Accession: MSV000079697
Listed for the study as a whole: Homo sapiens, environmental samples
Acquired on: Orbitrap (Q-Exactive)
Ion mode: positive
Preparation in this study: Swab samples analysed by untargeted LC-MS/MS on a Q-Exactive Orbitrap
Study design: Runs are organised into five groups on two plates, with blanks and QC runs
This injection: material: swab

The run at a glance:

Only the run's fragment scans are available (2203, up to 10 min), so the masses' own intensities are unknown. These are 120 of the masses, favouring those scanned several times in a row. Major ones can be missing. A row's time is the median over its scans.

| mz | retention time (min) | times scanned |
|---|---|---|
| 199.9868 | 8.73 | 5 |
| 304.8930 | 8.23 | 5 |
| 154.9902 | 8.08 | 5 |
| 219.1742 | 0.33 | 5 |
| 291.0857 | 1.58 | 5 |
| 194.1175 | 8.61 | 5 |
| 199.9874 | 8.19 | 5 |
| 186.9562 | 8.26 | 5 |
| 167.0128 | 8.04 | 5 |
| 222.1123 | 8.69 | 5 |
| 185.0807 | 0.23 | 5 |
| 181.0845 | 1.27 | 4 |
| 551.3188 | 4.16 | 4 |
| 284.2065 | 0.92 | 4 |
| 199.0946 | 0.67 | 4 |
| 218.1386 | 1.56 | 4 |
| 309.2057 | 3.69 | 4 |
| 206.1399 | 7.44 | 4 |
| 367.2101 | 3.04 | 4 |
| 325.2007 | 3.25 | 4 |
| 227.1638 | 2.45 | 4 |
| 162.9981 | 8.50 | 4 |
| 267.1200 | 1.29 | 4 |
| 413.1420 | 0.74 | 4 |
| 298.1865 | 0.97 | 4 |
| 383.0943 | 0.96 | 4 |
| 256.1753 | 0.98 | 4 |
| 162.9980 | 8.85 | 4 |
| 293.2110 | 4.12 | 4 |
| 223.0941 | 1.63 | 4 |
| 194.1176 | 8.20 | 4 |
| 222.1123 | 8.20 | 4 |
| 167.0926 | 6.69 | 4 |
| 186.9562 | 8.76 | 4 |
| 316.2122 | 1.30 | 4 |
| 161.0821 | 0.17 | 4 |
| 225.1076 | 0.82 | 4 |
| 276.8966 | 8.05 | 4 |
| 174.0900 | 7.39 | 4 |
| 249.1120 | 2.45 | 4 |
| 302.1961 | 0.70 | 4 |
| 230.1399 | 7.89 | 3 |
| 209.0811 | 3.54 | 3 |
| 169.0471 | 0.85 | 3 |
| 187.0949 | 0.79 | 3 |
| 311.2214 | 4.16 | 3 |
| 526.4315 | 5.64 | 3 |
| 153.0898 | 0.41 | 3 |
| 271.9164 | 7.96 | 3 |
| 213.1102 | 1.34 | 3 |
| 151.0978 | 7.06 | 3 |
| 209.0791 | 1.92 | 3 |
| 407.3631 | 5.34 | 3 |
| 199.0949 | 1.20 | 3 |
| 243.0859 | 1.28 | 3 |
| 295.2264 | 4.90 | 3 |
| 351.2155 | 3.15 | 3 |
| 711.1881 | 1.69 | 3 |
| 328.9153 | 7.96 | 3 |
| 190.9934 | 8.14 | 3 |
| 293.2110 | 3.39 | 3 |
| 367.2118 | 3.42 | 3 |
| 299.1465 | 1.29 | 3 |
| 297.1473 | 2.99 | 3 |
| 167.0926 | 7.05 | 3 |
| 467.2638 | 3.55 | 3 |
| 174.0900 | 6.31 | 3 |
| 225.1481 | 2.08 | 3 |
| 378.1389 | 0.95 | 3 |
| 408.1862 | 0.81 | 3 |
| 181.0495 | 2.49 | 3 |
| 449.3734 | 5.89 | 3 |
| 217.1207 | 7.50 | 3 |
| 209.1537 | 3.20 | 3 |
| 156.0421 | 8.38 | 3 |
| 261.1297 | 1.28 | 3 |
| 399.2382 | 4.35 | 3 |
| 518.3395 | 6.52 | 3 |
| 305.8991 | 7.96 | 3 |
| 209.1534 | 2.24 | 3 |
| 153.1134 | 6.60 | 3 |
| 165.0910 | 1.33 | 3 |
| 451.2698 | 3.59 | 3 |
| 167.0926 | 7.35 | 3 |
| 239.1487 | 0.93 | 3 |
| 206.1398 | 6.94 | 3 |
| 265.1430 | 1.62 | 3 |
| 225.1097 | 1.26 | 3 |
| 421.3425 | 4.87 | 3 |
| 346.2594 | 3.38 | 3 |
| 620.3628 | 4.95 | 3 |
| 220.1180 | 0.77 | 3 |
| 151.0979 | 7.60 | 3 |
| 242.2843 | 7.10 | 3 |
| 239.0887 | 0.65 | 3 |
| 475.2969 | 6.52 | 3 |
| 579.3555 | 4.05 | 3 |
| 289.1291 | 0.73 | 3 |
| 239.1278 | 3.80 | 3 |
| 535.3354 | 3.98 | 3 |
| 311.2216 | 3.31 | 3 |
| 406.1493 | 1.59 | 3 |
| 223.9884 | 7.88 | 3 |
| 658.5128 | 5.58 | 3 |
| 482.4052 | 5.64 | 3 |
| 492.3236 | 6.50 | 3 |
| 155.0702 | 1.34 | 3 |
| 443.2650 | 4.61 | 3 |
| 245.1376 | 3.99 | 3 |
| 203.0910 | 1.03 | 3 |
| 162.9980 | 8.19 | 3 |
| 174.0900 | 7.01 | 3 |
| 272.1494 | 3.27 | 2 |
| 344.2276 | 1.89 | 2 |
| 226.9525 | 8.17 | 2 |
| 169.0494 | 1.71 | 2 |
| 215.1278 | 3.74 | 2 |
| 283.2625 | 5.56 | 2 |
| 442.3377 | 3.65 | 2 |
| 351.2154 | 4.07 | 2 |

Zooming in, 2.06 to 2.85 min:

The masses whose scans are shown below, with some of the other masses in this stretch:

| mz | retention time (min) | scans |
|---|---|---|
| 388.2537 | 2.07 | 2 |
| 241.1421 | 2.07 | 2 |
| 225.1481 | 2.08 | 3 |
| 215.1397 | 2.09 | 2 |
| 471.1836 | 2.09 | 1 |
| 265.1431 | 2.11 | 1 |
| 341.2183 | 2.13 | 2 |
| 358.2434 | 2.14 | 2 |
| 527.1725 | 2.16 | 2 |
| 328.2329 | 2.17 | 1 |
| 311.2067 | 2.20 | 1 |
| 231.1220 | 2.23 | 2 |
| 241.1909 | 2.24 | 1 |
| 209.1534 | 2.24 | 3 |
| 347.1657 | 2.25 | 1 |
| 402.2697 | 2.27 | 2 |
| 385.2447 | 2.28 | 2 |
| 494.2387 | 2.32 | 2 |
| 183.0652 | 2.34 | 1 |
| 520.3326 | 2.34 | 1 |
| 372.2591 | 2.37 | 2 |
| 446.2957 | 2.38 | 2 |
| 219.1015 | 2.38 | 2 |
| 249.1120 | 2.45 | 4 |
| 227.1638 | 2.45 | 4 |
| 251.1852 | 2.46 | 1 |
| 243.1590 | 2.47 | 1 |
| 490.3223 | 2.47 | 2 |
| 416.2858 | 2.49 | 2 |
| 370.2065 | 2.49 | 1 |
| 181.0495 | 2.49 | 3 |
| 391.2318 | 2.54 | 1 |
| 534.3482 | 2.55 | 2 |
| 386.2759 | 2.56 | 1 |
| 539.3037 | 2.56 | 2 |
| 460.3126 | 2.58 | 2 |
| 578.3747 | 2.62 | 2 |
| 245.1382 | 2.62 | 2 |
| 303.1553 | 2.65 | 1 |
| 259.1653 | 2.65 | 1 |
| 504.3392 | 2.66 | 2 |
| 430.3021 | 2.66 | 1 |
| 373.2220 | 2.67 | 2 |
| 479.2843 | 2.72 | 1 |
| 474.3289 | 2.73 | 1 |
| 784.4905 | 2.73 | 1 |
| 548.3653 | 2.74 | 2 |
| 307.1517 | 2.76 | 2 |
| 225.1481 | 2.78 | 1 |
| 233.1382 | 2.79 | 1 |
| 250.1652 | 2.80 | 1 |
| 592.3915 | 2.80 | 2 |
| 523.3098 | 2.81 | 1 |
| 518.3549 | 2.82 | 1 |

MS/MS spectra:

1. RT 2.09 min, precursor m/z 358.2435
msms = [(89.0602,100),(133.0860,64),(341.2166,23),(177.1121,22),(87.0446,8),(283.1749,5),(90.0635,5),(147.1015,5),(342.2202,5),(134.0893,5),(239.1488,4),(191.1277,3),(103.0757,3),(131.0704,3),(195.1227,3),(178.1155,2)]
Likely formula C15H32O8 ([M+NH4]+, ion C15H36NO8+). Likely class: Organooxygen compounds.
Annotated peaks:
- 87.0446 C4H7O2+
- 89.0602 C4H9O2+
- 147.1015 C7H15O3+
- 177.1121 C8H17O4+
- 239.1488 C10H23O6+
- 283.1749 C12H27O7+ loss of C3H9NO
- 341.2166 C15H33O8+ loss of NH3

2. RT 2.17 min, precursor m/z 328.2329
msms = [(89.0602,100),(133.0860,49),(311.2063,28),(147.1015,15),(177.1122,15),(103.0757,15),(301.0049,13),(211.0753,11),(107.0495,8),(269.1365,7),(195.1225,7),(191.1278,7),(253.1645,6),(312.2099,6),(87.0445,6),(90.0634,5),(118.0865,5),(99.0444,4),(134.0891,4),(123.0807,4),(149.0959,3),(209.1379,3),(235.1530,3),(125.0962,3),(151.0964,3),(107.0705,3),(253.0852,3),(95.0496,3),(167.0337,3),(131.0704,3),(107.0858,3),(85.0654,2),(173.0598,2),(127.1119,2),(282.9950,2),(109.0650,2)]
Likely formula C14H30O7 ([M+NH4]+, ion C14H34NO7+). Likely class: Organooxygen compounds.
Ranked candidates for C14H30O7 [M+NH4]+:
- OCCCOCCOCCOCCOCCOCCCO 0.10
- OCCCOCCCOCCOCCOCCOCCO (in silico) 0.05
- CC(O)COC(C)COCCOCCOCCOCCO (in silico) 0.04
- none of these 0.81
Annotated peaks:
- 87.0445 C4H7O2+
- 89.0602 C4H9O2+
- 99.0444 C5H7O2+
- 103.0757 C5H11O2+
- 107.0495 C7H7O+
- 147.1015 C7H15O3+
- 177.1122 C8H17O4+
- 195.1225 C8H19O5+
- 253.1645 C11H25O6+ loss of C3H9NO
- 311.2063 C14H31O7+ loss of NH3

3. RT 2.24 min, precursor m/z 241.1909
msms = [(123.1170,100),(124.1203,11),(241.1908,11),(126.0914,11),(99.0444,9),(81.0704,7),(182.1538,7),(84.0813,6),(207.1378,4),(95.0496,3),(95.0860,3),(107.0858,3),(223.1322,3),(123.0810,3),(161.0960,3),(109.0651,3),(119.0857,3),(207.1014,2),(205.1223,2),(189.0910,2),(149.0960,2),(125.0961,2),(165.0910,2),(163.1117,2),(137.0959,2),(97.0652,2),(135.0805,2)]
Ion formula C13H25N2O2+; adduct and structure open.
Annotated peaks:
- 81.0704 C6H9+
- 84.0813 C5H10N+
- 99.0444 C5H7O2+
- 123.1170 C9H15+
- 126.0914 C7H12NO+
- 182.1538 C11H20NO+ loss of C2H5NO
- 241.1908 C13H25N2O2+ precursor

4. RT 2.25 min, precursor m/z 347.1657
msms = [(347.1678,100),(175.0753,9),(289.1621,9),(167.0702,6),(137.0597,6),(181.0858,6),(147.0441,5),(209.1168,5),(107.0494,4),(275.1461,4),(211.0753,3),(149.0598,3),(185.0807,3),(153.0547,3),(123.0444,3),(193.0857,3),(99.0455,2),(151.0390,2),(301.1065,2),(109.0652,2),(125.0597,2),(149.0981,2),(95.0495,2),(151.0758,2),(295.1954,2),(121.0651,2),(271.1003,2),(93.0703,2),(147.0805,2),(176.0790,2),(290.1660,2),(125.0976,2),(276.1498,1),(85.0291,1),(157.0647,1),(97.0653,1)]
Fragments with one fitting formula: 153.0547 C8H9O3+, 151.0758 C9H11O2+, 125.0597 C7H9O2+, 123.0444 C7H7O2+, 121.0651 C8H9O+, 109.0652 C7H9O+, 107.0494 C7H7O+, 97.0653 C6H9O+, 95.0495 C6H7O+, 93.0703 C7H9+, 85.0291 C4H5O2+. No formula scored well. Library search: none.

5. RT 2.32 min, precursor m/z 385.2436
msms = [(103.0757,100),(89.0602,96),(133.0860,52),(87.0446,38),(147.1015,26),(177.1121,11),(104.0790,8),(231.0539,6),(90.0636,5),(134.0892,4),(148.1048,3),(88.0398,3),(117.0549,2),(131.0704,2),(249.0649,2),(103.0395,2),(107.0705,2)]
Ion formula C17H37O9+; adduct and structure open. Likely class: Organooxygen compounds.
Annotated peaks:
- 87.0446 C4H7O2+
- 89.0602 C4H9O2+
- 103.0757 C5H11O2+
- 147.1015 C7H15O3+
- 177.1121 C8H17O4+

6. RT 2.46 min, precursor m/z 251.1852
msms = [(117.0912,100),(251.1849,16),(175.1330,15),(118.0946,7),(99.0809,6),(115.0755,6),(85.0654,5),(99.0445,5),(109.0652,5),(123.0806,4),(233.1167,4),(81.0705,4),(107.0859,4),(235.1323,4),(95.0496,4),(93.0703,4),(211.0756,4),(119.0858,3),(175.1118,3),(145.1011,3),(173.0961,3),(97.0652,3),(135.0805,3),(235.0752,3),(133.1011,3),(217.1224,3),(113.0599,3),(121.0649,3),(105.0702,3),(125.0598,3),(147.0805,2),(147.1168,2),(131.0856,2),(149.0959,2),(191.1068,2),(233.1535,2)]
Likely formula C12H26O5 ([M+H]+, ion C12H27O5+). Likely class: Organooxygen compounds.
Annotated peaks:
- 81.0705 C6H9+
- 85.0654 C5H9O+
- 99.0445 C5H7O2+
- 99.0809 C6H11O+
- 109.0652 C7H9O+
- 115.0755 C6H11O2+
- 117.0912 C6H13O2+
- 123.0806 C8H11O+
- 175.1330 C9H19O3+ loss of C3H8O2
- 251.1849 C12H27O5+ precursor

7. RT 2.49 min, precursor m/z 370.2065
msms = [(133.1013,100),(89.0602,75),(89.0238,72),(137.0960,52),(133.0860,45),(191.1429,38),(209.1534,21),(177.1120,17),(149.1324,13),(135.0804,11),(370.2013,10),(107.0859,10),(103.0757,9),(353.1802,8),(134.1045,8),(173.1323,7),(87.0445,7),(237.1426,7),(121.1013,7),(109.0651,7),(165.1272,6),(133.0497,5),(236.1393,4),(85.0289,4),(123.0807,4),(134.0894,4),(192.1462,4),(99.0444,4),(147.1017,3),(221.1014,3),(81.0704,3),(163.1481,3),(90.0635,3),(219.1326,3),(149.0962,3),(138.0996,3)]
Best formula C15H28O9 as [M+NH4]+; not identified further.
Annotated peaks:
- 87.0445 C4H7O2+
- 89.0238 C3H5O3+
- 89.0602 C4H9O2+
- 103.0757 C5H11O2+
- 107.0859 C8H11+
- 109.0651 C7H9O+
- 121.1013 C9H13+
- 133.0497 C5H9O4+
- 135.0804 C9H11O+
- 137.0960 C9H13O+
- 149.1324 C11H17+
- 165.1272 C11H17O+
- 173.1323 C13H17+
- 177.1120 C8H17O4+
- 191.1429 C13H19O+
- 209.1534 C13H21O2+
- 353.1802 C15H29O9+ loss of NH3

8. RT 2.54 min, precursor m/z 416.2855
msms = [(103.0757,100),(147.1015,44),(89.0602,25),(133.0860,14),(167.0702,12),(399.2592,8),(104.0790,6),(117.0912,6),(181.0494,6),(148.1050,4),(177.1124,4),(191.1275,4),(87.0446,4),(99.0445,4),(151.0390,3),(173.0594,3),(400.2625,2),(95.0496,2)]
Likely formula C18H38O9 ([M+NH4]+, ion C18H42NO9+). Likely class: Organooxygen compounds.
Ranked candidates for C18H38O9 [M+NH4]+:
- COCCOCCOCCOCCOCCOCCOCCOCCOC 0.17
- CC(O)COC(C)COCCOCCOCCOCCOCCOCCO (in silico) 0.09
- COCCOCCOCCOCCOCCOCCCOCCOCCO 0.03
- none of these 0.71
Annotated peaks:
- 89.0602 C4H9O2+
- 103.0757 C5H11O2+
- 117.0912 C6H13O2+
- 147.1015 C7H15O3+
- 167.0702 C9H11O3+
- 177.1124 C8H17O4+
- 181.0494 C9H9O4+
- 399.2592 C18H39O9+ loss of NH3

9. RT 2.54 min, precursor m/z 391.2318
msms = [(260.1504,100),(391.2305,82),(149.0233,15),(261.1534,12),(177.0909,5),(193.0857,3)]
Tentative composition C17H36NaO8+. Another ion of the same compound would help confirm this.

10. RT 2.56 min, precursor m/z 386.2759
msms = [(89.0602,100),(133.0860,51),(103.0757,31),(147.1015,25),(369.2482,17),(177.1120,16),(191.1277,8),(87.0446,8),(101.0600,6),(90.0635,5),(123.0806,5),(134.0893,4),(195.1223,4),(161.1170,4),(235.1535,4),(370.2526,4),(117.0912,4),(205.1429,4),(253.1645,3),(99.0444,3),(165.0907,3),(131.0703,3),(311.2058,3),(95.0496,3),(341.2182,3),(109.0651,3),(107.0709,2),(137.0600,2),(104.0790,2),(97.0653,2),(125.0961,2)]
Likely formula C17H36O8 ([M+NH4]+, ion C17H40NO8+). Likely class: Organooxygen compounds.
Annotated peaks:
- 87.0446 C4H7O2+
- 89.0602 C4H9O2+
- 101.0600 C5H9O2+
- 103.0757 C5H11O2+
- 123.0806 C8H11O+
- 147.1015 C7H15O3+
- 161.1170 C8H17O3+
- 177.1120 C8H17O4+
- 191.1277 C9H19O4+
- 195.1223 C8H19O5+
- 369.2482 C17H37O8+ loss of NH3

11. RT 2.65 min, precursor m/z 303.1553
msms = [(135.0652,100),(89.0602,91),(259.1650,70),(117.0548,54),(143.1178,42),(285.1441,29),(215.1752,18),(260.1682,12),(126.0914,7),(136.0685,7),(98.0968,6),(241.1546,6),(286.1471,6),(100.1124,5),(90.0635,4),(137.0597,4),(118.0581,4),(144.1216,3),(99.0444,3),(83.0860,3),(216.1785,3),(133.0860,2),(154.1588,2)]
Ion formula C13H23N2O6+; adduct and structure open.
Annotated peaks:
- 89.0602 C4H9O2+
- 98.0968 C6H12N+
- 100.1124 C6H14N+
- 117.0548 C5H9O3+
- 126.0914 C7H12NO+
- 135.0652 C5H11O4+
- 143.1178 C7H15N2O+
- 215.1752 C11H23N2O2+ loss of C2O4
- 241.1546 C12H21N2O3+ loss of CH2O3
- 259.1650 C12H23N2O4+ loss of CO2
- 285.1441 C13H21N2O5+ loss of H2O

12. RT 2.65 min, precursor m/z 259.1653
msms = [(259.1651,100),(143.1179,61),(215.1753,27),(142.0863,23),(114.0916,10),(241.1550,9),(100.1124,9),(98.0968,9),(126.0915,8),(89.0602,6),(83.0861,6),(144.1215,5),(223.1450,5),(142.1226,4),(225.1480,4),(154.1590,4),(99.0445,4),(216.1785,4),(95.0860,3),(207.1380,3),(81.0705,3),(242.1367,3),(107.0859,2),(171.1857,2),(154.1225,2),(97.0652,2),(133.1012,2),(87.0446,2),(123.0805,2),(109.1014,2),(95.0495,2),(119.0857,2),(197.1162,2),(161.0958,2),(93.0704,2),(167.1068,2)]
Ion formula C12H23N2O4+; adduct and structure open.
Annotated peaks:
- 81.0705 C6H9+
- 83.0861 C6H11+
- 89.0602 C4H9O2+
- 95.0860 C7H11+
- 98.0968 C6H12N+
- 99.0445 C5H7O2+
- 100.1124 C6H14N+
- 114.0916 C6H12NO+
- 126.0915 C7H12NO+
- 142.0863 C7H12NO2+
- 142.1226 C8H16NO+
- 143.1179 C7H15N2O+
- 154.1590 C10H20N+
- 215.1753 C11H23N2O2+ loss of CO2
- 223.1450 C12H19N2O2+ loss of 2 H2O
- 241.1550 C12H21N2O3+ loss of H2O
- 259.1651 C12H23N2O4+ precursor

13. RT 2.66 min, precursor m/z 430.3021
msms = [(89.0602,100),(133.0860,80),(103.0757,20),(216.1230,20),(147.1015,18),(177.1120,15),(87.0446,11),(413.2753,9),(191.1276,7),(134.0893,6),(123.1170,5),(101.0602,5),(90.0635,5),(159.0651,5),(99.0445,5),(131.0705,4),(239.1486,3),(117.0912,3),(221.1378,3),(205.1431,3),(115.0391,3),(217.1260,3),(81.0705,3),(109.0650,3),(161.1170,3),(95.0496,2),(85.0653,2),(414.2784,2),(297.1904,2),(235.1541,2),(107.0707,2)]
Likely formula C19H40O9 ([M+NH4]+, ion C19H44NO9+). Likely class: Organooxygen compounds.
Annotated peaks:
- 87.0446 C4H7O2+
- 89.0602 C4H9O2+
- 99.0445 C5H7O2+
- 101.0602 C5H9O2+
- 103.0757 C5H11O2+
- 123.1170 C9H15+
- 147.1015 C7H15O3+
- 159.0651 C7H11O4+
- 177.1120 C8H17O4+
- 191.1276 C9H19O4+
- 216.1230 C10H18NO4+
- 413.2753 C19H41O9+ loss of NH3

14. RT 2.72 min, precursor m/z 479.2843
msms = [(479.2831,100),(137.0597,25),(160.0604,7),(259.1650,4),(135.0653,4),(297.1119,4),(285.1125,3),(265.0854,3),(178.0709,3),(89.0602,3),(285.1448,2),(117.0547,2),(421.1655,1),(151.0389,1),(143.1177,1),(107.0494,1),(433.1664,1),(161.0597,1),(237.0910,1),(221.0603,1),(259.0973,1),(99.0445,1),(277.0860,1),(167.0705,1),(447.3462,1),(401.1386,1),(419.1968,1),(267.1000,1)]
Fragments with one fitting formula: 135.0653 C5H11O4+, 117.0547 C5H9O3+, 89.0602 C4H9O2+. No formula scored well. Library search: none.

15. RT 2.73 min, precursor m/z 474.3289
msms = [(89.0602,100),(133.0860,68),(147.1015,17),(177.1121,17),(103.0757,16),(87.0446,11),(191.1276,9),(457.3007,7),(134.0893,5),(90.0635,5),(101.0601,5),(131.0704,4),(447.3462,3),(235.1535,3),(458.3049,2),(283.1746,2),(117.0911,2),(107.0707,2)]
Level 3: related to the [M+NH4]+ ion of undecaethylene glycol, OCCOCCOCCOCCOCCOCCOCCOCCOCCOCCOCCO, with -CH2O2 (-46.0055 Da). Likely C21H44O10, observed as [M+NH4]+. The formula is firmer than the structure.
Annotated peaks:
- 87.0446 C4H7O2+
- 89.0602 C4H9O2+
- 131.0704 C6H11O3+
- 177.1121 C8H17O4+
- 457.3007 C21H45O10+ loss of NH3

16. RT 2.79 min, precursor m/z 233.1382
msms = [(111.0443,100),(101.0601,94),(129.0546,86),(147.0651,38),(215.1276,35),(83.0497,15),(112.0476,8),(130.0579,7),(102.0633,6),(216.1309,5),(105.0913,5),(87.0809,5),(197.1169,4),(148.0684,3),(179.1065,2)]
Likely formula C11H20O5 ([M+H]+, ion C11H21O5+). Likely class: Hydroxy acids and derivatives.
Ranked candidates for C11H20O5 [M+H]+:
- neopentyl glycol adipate, CC(C)(CO)COC(=O)CCCCC(=O)O 0.44
- 6-(3-hydroxypentoxy)-6-oxohexanoic acid, CCC(O)CCOC(=O)CCCCC(=O)O 0.04
- none of these 0.52
Annotated peaks:
- 83.0497 C5H7O+
- 87.0809 C5H11O+
- 101.0601 C5H9O2+
- 105.0913 C5H13O2+
- 111.0443 C6H7O2+
- 129.0546 C6H9O3+
- 147.0651 C6H11O4+ loss of C5H10O
- 215.1276 C11H19O4+ loss of H2O

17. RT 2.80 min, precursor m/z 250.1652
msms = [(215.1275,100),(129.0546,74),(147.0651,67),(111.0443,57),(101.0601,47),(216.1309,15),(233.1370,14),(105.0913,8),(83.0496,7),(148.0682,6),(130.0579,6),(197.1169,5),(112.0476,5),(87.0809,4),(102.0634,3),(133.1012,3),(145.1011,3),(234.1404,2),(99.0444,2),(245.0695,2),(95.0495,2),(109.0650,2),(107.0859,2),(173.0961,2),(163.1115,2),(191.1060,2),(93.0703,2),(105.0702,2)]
Appears at about the same time as scan 16, and together they fit one molecule, C11H20O5, as [M+H]+ there and [M+NH4]+ here. Tentatively neopentyl glycol adipate, CC(C)(CO)COC(=O)CCCCC(=O)O (C11H20O5, [M+NH4]+). Likely class: Hydroxy acids and derivatives.
Ranked candidates for C11H20O5 [M+NH4]+:
- neopentyl glycol adipate, CC(C)(CO)COC(=O)CCCCC(=O)O 0.62
- 6-(2-hydroxypentoxy)-6-oxohexanoic acid, CCCC(O)COC(=O)CCCCC(=O)O 0.04
- 6-(3-hydroxypentoxy)-6-oxohexanoic acid, CCC(O)CCOC(=O)CCCCC(=O)O 0.04
- 6-(5-hydroxypentoxy)-6-oxohexanoic acid, O=C(O)CCCCC(=O)OCCCCCO 0.03
- none of these 0.27
Annotated peaks:
- 83.0496 C5H7O+
- 87.0809 C5H11O+
- 101.0601 C5H9O2+
- 105.0913 C5H13O2+
- 111.0443 C6H7O2+
- 129.0546 C6H9O3+
- 147.0651 C6H11O4+
- 197.1169 C11H17O3+ loss of 2 H2O + NH3
- 215.1275 C11H19O4+ loss of H2O + NH3

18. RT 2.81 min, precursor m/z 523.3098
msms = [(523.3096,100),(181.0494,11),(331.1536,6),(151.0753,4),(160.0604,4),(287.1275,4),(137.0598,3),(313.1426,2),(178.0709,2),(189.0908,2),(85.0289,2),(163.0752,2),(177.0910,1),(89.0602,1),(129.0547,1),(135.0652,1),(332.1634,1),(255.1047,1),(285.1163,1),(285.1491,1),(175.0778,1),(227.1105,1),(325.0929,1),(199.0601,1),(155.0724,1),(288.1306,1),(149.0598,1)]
Likely formula C23H48O11 ([M+Na]+, ion C23H48NaO11+). Likely class: Organooxygen compounds. Another ion of the same compound would help confirm this.
Annotated peaks:
- 85.0289 C4H5O2+
- 89.0602 C4H9O2+
- 129.0547 C6H9O3+
- 135.0652 C5H11O4+
- 137.0598 C8H9O2+
- 149.0598 C9H9O2+
- 151.0753 C9H11O2+
- 163.0752 C10H11O2+
- 177.0910 C11H13O2+
- 181.0494 C9H9O4+
- 189.0908 C12H13O2+
- 199.0601 C9H11O5+
- 285.1491 C18H21O3+
- 523.3096 C23H48NaO11+ precursor

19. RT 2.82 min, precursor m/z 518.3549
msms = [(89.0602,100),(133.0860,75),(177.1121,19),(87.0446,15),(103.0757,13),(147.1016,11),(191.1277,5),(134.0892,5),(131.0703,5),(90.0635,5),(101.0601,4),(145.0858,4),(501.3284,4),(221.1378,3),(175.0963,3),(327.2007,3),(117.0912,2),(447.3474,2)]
Appears at about the same time as scan 18, and together they fit one molecule, C23H48O11, as [M+Na]+ there and [M+NH4]+ here. The ion is then C23H52NO11+.
Annotated peaks:
- 87.0446 C4H7O2+
- 89.0602 C4H9O2+
- 131.0703 C6H11O3+
- 175.0963 C8H15O4+
- 177.1121 C8H17O4+
- 221.1378 C10H21O5+
- 501.3284 C23H49O11+ loss of NH3

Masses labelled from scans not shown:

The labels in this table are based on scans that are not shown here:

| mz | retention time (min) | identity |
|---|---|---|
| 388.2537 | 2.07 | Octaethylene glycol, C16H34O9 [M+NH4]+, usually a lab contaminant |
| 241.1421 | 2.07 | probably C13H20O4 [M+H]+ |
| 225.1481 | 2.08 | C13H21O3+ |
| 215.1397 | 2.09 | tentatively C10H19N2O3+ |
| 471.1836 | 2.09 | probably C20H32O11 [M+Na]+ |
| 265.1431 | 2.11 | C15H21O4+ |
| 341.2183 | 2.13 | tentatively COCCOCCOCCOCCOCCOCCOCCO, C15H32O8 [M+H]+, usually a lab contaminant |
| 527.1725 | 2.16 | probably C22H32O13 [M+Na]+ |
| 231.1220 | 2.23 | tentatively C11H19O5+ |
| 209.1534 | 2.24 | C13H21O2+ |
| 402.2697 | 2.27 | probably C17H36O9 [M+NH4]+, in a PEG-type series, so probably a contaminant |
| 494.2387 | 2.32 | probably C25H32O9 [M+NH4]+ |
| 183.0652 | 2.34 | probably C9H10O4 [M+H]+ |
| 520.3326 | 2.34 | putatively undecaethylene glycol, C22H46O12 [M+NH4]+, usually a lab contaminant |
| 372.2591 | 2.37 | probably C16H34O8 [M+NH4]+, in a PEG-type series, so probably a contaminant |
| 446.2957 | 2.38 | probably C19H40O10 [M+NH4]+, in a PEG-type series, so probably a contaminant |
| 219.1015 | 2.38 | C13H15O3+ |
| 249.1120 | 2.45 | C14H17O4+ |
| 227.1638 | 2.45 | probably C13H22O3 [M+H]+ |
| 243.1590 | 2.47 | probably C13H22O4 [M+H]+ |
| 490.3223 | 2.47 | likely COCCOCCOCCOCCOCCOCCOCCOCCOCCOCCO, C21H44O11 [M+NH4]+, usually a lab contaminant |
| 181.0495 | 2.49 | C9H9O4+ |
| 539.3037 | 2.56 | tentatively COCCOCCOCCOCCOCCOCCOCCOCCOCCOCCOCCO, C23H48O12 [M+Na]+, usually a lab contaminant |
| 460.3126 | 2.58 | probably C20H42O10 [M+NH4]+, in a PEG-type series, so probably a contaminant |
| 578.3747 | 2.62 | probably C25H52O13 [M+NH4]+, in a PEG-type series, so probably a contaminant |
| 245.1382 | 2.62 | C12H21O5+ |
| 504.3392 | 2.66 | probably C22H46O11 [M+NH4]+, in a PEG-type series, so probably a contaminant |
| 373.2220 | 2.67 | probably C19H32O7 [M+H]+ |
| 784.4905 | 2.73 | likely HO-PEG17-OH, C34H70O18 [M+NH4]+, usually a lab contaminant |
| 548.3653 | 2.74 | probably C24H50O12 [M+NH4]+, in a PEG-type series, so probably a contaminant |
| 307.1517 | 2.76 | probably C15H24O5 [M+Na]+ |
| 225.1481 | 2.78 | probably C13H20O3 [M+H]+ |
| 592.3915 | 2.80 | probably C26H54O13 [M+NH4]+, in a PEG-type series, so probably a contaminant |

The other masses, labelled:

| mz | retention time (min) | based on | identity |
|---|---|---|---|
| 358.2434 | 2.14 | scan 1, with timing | probably [M+NH4]+ of the molecule that gives 341.2183 (tentatively COCCOCCOCCOCCOCCOCCOCCO), usually a lab contaminant |
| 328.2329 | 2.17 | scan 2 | probably C14H30O7 [M+NH4]+, in a PEG-type series, so probably a contaminant |
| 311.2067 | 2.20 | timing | probably [M+H]+ of the molecule that gives 328.2329 (C14H30O7), in a PEG-type series, so probably a contaminant |
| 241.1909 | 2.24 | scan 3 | C13H25N2O2+ |
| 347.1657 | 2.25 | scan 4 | unknown |
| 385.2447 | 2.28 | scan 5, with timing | probably [M+H]+ of the molecule that gives 402.2697 (C17H36O9), in a PEG-type series, so probably a contaminant |
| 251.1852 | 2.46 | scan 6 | probably C12H26O5 [M+H]+ |
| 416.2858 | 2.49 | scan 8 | probably C18H38O9 [M+NH4]+, in a PEG-type series, so probably a contaminant |
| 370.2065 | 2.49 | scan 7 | probably C15H28O9 [M+NH4]+ |
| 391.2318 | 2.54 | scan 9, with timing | probably [M+Na]+ of the molecule that gives 386.2759 (C17H36O8), in a PEG-type series, so probably a contaminant |
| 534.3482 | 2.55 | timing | probably [M+NH4]+ of the molecule that gives 539.3037 (tentatively COCCOCCOCCOCCOCCOCCOCCOCCOCCOCCOCCO), usually a lab contaminant |
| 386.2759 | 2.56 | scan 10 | probably C17H36O8 [M+NH4]+, in a PEG-type series, so probably a contaminant |
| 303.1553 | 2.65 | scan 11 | C13H23N2O6+ |
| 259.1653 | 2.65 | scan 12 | C12H23N2O4+ |
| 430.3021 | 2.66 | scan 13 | probably C19H40O9 [M+NH4]+, in a PEG-type series, so probably a contaminant |
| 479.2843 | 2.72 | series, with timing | probably [M+Na]+ of the molecule that gives 474.3289 (C21H44O10), in a PEG-type series, so probably a contaminant |
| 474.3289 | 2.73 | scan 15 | probably C21H44O10 [M+NH4]+, in a PEG-type series, so probably a contaminant |
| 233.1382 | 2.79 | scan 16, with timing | probably [M+H]+ of the molecule that gives 250.1652 (tentatively neopentyl glycol adipate), usually a lab contaminant |
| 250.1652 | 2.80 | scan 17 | tentatively neopentyl glycol adipate, C11H20O5 [M+NH4]+, usually a lab contaminant |
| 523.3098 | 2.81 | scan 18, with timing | probably [M+Na]+ of the molecule that gives 518.3549 (C23H48O11), in a PEG-type series, so probably a contaminant |
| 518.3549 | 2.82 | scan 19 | probably C23H48O11 [M+NH4]+, in a PEG-type series, so probably a contaminant |

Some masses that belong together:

- At 2.13 min, 2 masses probably come from one molecule, tentatively COCCOCCOCCOCCOCCOCCOCCO (C15H32O8), usually a lab contaminant: 341.2183 [M+H]+ and 358.2434 [M+NH4]+.
- At 2.17 min, 2 masses probably come from one molecule, C14H30O7, in a PEG-type series, so probably a contaminant: 328.2329 [M+NH4]+ and 311.2067 [M+H]+.
- At 2.27 min, 2 masses probably come from one molecule, C17H36O9, in a PEG-type series, so probably a contaminant: 402.2697 [M+NH4]+ and 385.2447 [M+H]+.
- At 2.56 min, 2 masses probably come from one molecule, C17H36O8, in a PEG-type series, so probably a contaminant: 386.2759 [M+NH4]+ and 391.2318 [M+Na]+.
- At 2.56 min, 2 masses probably come from one molecule, tentatively COCCOCCOCCOCCOCCOCCOCCOCCOCCOCCOCCO (C23H48O12), usually a lab contaminant: 539.3037 [M+Na]+ and 534.3482 [M+NH4]+.
- At 2.73 min, 2 masses probably come from one molecule, C21H44O10, in a PEG-type series, so probably a contaminant: 474.3289 [M+NH4]+ and 479.2843 [M+Na]+.
- At 2.80 min, 2 masses probably come from one molecule, tentatively neopentyl glycol adipate (C11H20O5), usually a lab contaminant: 250.1652 [M+NH4]+ and 233.1382 [M+H]+.
- At 2.82 min, 2 masses probably come from one molecule, C23H48O11, in a PEG-type series, so probably a contaminant: 518.3549 [M+NH4]+ and 523.3098 [M+Na]+.